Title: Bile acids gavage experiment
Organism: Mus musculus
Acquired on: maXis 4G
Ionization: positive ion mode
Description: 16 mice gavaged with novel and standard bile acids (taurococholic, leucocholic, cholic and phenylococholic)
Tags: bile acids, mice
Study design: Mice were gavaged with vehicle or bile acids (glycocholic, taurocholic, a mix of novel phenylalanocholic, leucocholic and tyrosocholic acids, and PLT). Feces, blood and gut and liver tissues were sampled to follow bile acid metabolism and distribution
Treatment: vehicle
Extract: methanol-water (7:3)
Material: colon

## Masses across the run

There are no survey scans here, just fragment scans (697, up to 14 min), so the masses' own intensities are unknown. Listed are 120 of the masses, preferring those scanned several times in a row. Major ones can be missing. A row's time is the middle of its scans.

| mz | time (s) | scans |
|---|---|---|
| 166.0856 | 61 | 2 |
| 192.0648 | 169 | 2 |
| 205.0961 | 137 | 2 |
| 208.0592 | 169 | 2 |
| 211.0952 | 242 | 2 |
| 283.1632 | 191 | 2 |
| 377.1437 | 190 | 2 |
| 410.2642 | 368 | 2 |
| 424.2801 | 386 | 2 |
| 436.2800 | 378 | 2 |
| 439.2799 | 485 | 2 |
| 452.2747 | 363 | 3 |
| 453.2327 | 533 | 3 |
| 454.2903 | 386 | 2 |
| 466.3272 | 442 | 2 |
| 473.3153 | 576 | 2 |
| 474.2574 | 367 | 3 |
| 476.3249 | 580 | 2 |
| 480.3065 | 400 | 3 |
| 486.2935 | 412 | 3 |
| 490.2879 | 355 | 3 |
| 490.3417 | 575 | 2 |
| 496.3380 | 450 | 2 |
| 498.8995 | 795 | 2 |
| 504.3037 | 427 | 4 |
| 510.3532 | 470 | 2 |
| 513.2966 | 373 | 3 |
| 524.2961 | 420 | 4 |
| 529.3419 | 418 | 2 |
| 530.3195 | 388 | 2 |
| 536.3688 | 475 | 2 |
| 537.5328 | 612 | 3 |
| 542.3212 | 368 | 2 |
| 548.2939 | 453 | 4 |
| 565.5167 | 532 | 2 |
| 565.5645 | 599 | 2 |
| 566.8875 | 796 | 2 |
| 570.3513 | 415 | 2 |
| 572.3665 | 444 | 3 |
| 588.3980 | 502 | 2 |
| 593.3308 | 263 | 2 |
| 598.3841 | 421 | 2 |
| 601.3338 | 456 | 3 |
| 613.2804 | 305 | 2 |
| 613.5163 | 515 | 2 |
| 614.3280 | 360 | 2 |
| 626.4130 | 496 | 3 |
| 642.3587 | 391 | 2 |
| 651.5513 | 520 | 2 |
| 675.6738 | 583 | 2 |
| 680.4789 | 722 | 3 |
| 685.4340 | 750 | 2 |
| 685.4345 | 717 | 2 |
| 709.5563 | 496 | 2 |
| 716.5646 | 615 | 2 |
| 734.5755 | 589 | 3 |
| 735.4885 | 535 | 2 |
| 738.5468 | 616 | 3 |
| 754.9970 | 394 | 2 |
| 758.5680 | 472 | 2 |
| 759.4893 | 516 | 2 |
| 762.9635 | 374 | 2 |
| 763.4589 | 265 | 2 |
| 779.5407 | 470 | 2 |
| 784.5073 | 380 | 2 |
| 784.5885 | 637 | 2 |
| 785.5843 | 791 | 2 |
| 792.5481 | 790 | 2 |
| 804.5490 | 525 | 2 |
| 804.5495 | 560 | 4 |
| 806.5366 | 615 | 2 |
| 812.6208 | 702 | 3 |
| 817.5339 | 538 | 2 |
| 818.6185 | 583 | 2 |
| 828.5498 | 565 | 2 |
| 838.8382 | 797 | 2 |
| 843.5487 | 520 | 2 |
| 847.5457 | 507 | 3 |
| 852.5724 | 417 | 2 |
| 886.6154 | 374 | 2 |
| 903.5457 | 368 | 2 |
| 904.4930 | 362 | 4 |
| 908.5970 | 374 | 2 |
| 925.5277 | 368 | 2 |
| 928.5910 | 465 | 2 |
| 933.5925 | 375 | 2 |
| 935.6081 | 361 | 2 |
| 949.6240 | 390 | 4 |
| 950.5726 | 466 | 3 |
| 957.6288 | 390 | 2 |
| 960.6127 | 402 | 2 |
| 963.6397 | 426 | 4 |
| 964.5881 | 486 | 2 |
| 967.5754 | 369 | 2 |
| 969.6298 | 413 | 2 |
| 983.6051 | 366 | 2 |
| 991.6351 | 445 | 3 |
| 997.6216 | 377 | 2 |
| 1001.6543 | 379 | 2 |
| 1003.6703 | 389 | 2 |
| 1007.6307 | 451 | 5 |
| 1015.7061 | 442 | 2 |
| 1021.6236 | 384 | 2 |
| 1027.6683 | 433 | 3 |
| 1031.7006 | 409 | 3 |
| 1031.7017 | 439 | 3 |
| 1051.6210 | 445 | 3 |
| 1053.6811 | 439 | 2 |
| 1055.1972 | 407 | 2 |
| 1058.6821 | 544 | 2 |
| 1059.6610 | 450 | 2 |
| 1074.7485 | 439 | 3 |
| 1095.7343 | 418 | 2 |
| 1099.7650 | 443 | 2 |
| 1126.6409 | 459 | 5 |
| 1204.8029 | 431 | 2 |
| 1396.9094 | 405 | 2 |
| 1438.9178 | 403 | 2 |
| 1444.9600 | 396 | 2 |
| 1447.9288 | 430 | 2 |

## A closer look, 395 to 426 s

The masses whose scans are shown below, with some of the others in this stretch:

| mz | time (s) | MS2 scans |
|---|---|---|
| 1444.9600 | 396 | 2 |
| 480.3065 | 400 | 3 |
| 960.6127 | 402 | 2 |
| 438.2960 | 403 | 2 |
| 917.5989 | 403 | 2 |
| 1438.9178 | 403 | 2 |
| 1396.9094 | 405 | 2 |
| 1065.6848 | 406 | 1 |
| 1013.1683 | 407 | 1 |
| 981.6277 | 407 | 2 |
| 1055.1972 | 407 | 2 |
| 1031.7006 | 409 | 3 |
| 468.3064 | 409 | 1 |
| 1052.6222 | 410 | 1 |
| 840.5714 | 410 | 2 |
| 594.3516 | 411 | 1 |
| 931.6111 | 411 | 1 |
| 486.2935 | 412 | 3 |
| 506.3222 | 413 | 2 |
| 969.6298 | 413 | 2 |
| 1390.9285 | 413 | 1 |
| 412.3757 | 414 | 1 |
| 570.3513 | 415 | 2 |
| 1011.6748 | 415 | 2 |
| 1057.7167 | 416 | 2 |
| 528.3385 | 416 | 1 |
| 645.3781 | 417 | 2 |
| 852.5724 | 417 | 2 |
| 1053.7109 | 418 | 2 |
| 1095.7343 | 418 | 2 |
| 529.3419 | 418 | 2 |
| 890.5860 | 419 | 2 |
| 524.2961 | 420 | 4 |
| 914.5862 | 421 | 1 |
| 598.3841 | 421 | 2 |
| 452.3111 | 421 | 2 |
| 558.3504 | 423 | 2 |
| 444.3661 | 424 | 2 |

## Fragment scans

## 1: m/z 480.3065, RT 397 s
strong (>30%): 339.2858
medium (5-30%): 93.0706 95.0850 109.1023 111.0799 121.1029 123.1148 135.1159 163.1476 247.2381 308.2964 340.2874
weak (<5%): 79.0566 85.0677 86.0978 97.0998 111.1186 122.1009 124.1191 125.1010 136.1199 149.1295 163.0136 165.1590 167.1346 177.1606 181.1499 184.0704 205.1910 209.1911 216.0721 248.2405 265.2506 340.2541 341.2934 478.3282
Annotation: The ion is C23H47NO7P+. This scan alone may not settle the call.

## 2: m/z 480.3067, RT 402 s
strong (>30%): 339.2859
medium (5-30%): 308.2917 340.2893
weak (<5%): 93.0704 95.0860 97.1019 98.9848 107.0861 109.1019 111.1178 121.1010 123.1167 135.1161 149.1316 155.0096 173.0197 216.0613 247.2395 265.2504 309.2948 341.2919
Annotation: The ion is C23H47NO7P+. This scan alone may not settle the call.

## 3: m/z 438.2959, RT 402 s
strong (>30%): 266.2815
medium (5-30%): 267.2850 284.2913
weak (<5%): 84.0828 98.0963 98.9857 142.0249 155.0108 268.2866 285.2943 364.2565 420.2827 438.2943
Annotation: The ion is C21H45NO6P+. This scan alone may not settle the call.

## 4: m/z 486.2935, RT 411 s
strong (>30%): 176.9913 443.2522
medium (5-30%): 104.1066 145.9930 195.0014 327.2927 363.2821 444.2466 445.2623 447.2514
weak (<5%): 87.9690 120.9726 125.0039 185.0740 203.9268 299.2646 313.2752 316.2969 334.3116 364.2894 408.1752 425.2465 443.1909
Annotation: Probably LPE O-18:2, C23H46NO6P, as [M+Na]+.
Assigned peaks: m/z 104.1066 C5H14NO+; m/z 176.9913 C3H7NaO5P+; m/z 313.2752 C19H37O3+ (loss of C4H9NNaO3P); m/z 334.3116 C22H40NO+; m/z 443.2522 C21H41NaO6P+ (loss of C2H5N); m/z 444.2466 C20H40NNaO6P+ (loss of C3H6)

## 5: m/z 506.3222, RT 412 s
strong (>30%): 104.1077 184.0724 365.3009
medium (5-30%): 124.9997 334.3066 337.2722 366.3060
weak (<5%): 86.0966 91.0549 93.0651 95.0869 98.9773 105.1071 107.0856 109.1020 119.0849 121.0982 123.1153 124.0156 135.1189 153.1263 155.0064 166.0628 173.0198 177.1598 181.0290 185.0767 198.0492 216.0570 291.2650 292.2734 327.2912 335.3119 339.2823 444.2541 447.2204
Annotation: The ion is C25H49NO7P+. Likely class: Glycerophospholipids.
Assigned peaks: m/z 86.0966 C5H12N+; m/z 104.1077 C5H14NO+; m/z 124.9997 C2H6O4P+; m/z 337.2722 C21H37O3+ (loss of C4H12NO4P)

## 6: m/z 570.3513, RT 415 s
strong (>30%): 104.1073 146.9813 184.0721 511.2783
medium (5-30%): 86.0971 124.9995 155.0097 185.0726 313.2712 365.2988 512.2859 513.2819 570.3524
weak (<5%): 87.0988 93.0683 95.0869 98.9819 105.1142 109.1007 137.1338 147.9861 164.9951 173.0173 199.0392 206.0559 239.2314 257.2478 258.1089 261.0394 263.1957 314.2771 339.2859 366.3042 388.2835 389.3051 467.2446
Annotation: The ion is C28H54NNaO7P+. Likely class: Glycerophospholipids.
Assigned peaks: m/z 86.0971 C5H12N+; m/z 104.1073 C5H14NO+; m/z 146.9813 C2H5NaO4P+; m/z 511.2783 C25H45NaO7P+ (loss of C3H9N); m/z 570.3524 C28H54NNaO7P+ precursor

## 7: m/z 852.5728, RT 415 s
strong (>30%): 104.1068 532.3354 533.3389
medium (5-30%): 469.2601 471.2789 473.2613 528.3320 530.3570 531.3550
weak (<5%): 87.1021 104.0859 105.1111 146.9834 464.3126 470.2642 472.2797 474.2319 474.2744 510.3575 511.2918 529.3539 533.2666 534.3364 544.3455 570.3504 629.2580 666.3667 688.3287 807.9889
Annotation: Best ion formula, uncertain: C47H83NO10P+.
Assigned peaks: m/z 104.1068 C5H14NO+; m/z 534.3364 C30H49NO5P+

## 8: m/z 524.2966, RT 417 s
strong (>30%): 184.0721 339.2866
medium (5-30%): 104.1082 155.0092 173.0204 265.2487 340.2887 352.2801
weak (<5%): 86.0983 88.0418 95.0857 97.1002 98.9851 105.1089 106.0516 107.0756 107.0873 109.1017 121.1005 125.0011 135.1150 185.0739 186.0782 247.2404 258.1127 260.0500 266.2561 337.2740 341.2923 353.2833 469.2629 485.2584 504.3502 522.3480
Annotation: The ion is C24H47NO9P+. This scan alone may not settle the call.
Assigned peaks: m/z 173.0204 C3H10O6P+

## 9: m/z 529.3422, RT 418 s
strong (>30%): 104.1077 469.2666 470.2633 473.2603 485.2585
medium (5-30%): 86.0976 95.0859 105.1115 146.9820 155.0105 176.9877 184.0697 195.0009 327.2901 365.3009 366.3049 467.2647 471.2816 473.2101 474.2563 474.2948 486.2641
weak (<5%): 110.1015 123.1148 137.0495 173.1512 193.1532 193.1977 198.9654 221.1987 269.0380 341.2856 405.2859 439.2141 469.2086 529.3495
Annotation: Best ion formula, uncertain: C26H52NNaO6P+. The selected precursor is its M+1 isotope peak.

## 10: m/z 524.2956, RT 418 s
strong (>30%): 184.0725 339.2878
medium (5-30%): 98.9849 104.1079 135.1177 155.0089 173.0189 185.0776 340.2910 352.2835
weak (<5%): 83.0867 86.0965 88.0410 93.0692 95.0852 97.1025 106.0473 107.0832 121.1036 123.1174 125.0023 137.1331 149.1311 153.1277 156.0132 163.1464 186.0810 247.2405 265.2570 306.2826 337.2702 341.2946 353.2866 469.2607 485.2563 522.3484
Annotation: [M+H]+ of LPS 18:1, C24H46NO9P.
Assigned peaks: m/z 95.0852 C7H11+; m/z 98.9849 H4O4P+; m/z 104.1079 C5H14NO+; m/z 135.1177 C10H15+; m/z 247.2405 C18H31+; m/z 339.2878 C21H39O3+ (loss of C3H8NO6P); m/z 352.2835 C21H38NO3+ (loss of C3H9O6P)

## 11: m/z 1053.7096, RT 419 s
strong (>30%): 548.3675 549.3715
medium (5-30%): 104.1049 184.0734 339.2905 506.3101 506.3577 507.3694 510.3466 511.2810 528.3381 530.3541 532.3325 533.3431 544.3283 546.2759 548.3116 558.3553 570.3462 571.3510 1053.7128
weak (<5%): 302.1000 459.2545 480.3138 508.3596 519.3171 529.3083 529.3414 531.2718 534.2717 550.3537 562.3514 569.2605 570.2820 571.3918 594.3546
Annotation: Best ion formula, uncertain: C53H97N8O13+. This scan alone may not settle the call. Some main peaks are unassigned, so the spectrum may be mixed.

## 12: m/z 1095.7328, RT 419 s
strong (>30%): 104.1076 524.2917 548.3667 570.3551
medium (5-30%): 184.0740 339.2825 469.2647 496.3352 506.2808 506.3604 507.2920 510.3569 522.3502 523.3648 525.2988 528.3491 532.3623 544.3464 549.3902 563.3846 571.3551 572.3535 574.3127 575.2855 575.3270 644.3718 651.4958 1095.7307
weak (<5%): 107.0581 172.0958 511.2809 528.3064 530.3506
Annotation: The ion is C56H109N2O14P2+. This ion alone may not settle the call. Some main peaks are unassigned, so the spectrum may be mixed.

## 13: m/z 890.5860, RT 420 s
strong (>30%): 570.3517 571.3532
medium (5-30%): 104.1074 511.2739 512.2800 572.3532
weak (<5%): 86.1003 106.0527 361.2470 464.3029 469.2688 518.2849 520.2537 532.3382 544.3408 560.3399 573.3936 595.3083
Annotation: Best ion formula, uncertain: C50H85NO10P+.
Assigned peaks: m/z 104.1074 C5H14NO+

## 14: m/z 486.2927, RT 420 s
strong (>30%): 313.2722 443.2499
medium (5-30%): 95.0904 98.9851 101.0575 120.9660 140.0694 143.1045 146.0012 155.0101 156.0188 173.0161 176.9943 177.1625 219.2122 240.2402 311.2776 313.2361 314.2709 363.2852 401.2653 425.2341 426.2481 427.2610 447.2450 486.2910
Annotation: A weak lead: LPE O-18:2, C23H46NO6P, [M+Na]+. This scan alone may not settle the call.
Assigned peaks: m/z 313.2722 C19H37O3+ (loss of C4H9NNaO3P); m/z 363.2852 C21H40NaO3+ (loss of C2H6NO3P); m/z 427.2610 C23H40O5P+; m/z 486.2910 C23H46NNaO6P+ precursor

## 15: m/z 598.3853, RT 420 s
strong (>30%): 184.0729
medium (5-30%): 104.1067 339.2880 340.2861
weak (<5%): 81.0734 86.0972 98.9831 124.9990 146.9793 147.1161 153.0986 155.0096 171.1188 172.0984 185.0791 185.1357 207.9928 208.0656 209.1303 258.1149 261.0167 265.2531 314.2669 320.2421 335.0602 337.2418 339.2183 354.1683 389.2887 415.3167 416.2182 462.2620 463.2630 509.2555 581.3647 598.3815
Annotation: Probably LPC 24:5, C32H56NO7P, as [M+H]+. This scan alone may not settle the call.
Assigned peaks: m/z 104.1067 C5H14NO+; m/z 155.0096 C3H8O5P+; m/z 265.2531 C18H33O+; m/z 339.2880 C21H39O3+; m/z 340.2861 C20H38NO3+; m/z 598.3815 C32H57NO7P+ precursor

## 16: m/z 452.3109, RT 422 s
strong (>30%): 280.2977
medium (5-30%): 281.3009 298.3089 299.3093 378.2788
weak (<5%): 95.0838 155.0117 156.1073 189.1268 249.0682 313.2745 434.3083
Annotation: The ion is C22H47NO6P+. This scan alone may not settle the call.

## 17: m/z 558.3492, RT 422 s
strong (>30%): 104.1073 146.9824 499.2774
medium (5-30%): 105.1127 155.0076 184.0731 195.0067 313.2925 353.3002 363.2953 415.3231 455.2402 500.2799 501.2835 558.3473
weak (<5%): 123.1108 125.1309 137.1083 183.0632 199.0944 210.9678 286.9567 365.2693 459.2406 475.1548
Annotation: Probably LPC 19:1, C27H54NO7P, as [M+Na]+.
Assigned peaks: m/z 104.1073 C5H14NO+; m/z 146.9824 C2H5NaO4P+; m/z 183.0632 C7H12NaO4+; m/z 199.0944 C8H16NaO4+; m/z 365.2693 C22H37O4+; m/z 499.2774 C24H45NaO7P+ (loss of C3H9N); m/z 558.3473 C27H54NNaO7P+ precursor

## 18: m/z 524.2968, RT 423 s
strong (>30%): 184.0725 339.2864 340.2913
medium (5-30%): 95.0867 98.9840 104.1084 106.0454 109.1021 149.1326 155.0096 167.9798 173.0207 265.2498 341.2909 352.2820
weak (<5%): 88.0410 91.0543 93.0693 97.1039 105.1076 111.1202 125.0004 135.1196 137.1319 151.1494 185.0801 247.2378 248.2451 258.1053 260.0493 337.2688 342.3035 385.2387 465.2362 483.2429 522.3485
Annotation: The ion is C24H47NO9P+. This scan alone may not settle the call.

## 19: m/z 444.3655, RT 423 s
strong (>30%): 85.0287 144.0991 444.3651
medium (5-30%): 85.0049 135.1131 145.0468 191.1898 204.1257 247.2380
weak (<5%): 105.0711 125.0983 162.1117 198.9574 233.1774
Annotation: The ion is C25H50NO5+. This scan alone may not settle the call.
Assigned peaks: m/z 85.0287 C4H5O2+; m/z 162.1117 C7H16NO3+; m/z 444.3651 C25H50NO5+ precursor

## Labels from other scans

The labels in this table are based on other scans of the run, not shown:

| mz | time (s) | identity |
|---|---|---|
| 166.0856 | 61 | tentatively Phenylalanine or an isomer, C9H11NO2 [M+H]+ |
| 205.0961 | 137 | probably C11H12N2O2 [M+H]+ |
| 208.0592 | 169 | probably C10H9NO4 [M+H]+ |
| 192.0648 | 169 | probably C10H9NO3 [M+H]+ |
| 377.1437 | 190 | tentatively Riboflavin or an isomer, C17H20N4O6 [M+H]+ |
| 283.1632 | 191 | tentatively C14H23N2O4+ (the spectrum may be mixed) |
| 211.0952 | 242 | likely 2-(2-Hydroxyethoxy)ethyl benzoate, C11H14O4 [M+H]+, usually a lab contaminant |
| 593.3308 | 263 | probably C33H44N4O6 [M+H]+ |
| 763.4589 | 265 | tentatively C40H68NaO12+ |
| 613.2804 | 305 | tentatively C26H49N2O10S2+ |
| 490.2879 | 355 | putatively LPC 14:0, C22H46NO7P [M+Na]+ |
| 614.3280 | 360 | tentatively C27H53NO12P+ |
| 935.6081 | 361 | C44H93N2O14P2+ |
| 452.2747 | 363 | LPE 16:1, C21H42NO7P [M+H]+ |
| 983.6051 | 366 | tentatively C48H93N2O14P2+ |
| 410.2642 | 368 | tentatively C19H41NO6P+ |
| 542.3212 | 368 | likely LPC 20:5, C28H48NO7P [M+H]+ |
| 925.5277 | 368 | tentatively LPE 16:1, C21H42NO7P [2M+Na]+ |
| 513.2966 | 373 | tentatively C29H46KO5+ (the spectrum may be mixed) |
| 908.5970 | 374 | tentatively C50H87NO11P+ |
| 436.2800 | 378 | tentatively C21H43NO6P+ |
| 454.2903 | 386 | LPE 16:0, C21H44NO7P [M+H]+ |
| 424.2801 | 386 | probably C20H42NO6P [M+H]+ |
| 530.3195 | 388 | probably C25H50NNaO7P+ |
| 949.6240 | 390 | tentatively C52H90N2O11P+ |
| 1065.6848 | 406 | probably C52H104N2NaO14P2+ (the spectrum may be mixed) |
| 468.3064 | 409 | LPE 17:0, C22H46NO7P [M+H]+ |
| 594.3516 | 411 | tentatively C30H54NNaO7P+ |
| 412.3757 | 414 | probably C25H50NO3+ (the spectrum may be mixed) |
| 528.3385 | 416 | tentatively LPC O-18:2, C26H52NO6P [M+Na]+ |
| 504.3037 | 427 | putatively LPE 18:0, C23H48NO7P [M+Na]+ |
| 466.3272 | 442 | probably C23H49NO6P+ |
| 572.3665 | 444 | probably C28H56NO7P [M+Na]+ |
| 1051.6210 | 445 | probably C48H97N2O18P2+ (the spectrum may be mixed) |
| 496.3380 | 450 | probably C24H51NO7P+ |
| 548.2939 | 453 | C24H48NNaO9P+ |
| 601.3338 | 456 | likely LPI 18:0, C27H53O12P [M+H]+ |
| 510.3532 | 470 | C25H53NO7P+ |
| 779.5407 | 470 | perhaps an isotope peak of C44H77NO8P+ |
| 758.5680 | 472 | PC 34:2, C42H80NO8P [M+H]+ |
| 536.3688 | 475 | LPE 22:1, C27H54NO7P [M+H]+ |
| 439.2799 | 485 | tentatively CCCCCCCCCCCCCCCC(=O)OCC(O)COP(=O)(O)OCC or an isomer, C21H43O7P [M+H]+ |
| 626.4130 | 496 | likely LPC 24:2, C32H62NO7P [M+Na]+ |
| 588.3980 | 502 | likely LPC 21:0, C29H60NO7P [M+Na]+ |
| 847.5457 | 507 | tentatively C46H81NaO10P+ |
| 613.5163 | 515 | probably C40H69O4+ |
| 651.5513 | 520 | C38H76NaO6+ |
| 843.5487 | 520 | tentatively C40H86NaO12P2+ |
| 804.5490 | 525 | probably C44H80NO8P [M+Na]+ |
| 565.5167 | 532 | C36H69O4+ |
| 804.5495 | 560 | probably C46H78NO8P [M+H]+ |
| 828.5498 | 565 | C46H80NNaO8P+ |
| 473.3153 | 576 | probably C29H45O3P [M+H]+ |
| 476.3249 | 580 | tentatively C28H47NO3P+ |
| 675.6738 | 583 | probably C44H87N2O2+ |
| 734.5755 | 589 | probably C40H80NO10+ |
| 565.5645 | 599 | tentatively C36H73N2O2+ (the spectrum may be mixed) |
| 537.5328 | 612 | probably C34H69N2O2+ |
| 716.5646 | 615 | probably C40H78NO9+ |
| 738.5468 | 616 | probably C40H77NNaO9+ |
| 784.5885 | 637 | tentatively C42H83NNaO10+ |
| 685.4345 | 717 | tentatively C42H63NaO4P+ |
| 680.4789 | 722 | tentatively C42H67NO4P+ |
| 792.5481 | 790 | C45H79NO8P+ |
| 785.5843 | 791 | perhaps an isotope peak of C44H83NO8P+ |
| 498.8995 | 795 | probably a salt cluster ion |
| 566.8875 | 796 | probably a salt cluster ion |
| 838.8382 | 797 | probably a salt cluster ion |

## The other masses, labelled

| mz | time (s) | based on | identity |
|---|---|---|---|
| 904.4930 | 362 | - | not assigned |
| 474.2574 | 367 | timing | probably [M+Na]+ of the molecule that gives 452.2747 (LPE 16:1) |
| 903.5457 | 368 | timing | probably [2M+H]+ of the molecule that gives 925.5277 (tentatively LPE 16:1) |
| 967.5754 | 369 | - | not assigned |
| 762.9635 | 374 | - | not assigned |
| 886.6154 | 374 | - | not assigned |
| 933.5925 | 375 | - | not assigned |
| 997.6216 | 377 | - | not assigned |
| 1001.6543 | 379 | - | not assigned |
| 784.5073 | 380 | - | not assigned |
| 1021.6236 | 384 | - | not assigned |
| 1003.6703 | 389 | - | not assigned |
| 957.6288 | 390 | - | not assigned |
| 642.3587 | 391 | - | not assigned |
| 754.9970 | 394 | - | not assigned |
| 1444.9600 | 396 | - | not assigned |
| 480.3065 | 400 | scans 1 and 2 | probably C23H47NO7P+ |
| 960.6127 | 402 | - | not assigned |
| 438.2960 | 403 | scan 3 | probably C21H45NO6P+ |
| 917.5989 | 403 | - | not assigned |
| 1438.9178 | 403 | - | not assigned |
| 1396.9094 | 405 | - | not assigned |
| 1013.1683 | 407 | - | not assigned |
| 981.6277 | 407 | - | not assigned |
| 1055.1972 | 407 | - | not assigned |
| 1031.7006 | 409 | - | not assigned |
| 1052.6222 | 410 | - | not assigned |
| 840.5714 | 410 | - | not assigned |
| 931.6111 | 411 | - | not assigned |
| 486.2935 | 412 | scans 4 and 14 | likely LPE O-18:2, C23H46NO6P [M+Na]+ |
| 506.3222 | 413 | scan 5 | C25H49NO7P+ |
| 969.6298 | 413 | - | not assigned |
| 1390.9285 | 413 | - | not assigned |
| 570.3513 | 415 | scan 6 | C28H54NNaO7P+ |
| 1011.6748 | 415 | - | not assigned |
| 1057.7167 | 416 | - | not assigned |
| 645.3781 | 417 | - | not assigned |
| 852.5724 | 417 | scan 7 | tentatively C47H83NO10P+ |
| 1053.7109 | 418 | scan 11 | tentatively C53H97N8O13+ (the spectrum may be mixed) |
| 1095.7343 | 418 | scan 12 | probably C56H109N2O14P2+ (the spectrum may be mixed) |
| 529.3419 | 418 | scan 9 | perhaps an isotope peak of C26H52NNaO6P+ |
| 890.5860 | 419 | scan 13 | tentatively C50H85NO10P+ |
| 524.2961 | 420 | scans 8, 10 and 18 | LPS 18:1, C24H46NO9P [M+H]+ |
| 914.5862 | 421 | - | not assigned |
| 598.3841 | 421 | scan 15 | likely LPC 24:5, C32H56NO7P [M+H]+ |
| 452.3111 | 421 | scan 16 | probably C22H47NO6P+ |
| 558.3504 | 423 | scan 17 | likely LPC 19:1, C27H54NO7P [M+Na]+ |
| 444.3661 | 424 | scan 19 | probably C25H50NO5+ |
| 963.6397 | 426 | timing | probably [2M+H]+ of the molecule that gives 504.3037 (putatively LPE 18:0) |
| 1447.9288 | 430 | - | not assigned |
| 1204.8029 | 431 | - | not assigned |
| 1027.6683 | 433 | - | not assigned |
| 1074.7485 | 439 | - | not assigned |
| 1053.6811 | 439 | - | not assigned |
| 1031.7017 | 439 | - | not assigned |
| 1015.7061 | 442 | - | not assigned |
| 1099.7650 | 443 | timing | probably [2M+H]+ of the molecule that gives 572.3665 (C28H56NO7P) |
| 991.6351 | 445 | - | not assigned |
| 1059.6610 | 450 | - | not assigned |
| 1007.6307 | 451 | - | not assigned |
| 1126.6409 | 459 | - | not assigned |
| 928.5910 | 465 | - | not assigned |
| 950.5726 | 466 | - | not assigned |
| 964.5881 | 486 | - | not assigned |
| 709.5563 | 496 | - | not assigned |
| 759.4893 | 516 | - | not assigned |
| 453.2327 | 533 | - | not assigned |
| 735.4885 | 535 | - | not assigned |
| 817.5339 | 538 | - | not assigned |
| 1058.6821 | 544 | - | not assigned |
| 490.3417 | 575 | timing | probably [M+NH4]+ of the molecule that gives 473.3153 (C29H45O3P) |
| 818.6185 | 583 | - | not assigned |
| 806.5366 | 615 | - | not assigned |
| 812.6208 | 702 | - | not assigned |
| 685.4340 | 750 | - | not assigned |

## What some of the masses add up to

- At 363 s, 2 masses probably come from one molecule, LPE 16:1 (C21H42NO7P): 452.2747 [M+H]+ and 474.2574 [M+Na]+.
- At 368 s, 2 masses probably come from one molecule, tentatively LPE 16:1 (C21H42NO7P): 925.5277 [2M+Na]+ and 903.5457 [2M+H]+.
- At 427 s, 2 masses probably come from one molecule, putatively LPE 18:0 (C23H48NO7P): 504.3037 [M+Na]+ and 963.6397 [2M+H]+.
- At 444 s, 2 masses probably come from one molecule, C28H56NO7P: 572.3665 [M+Na]+ and 1099.7650 [2M+H]+.
- At 576 s, 2 masses probably come from one molecule, C29H45O3P: 473.3153 [M+H]+ and 490.3417 [M+NH4]+.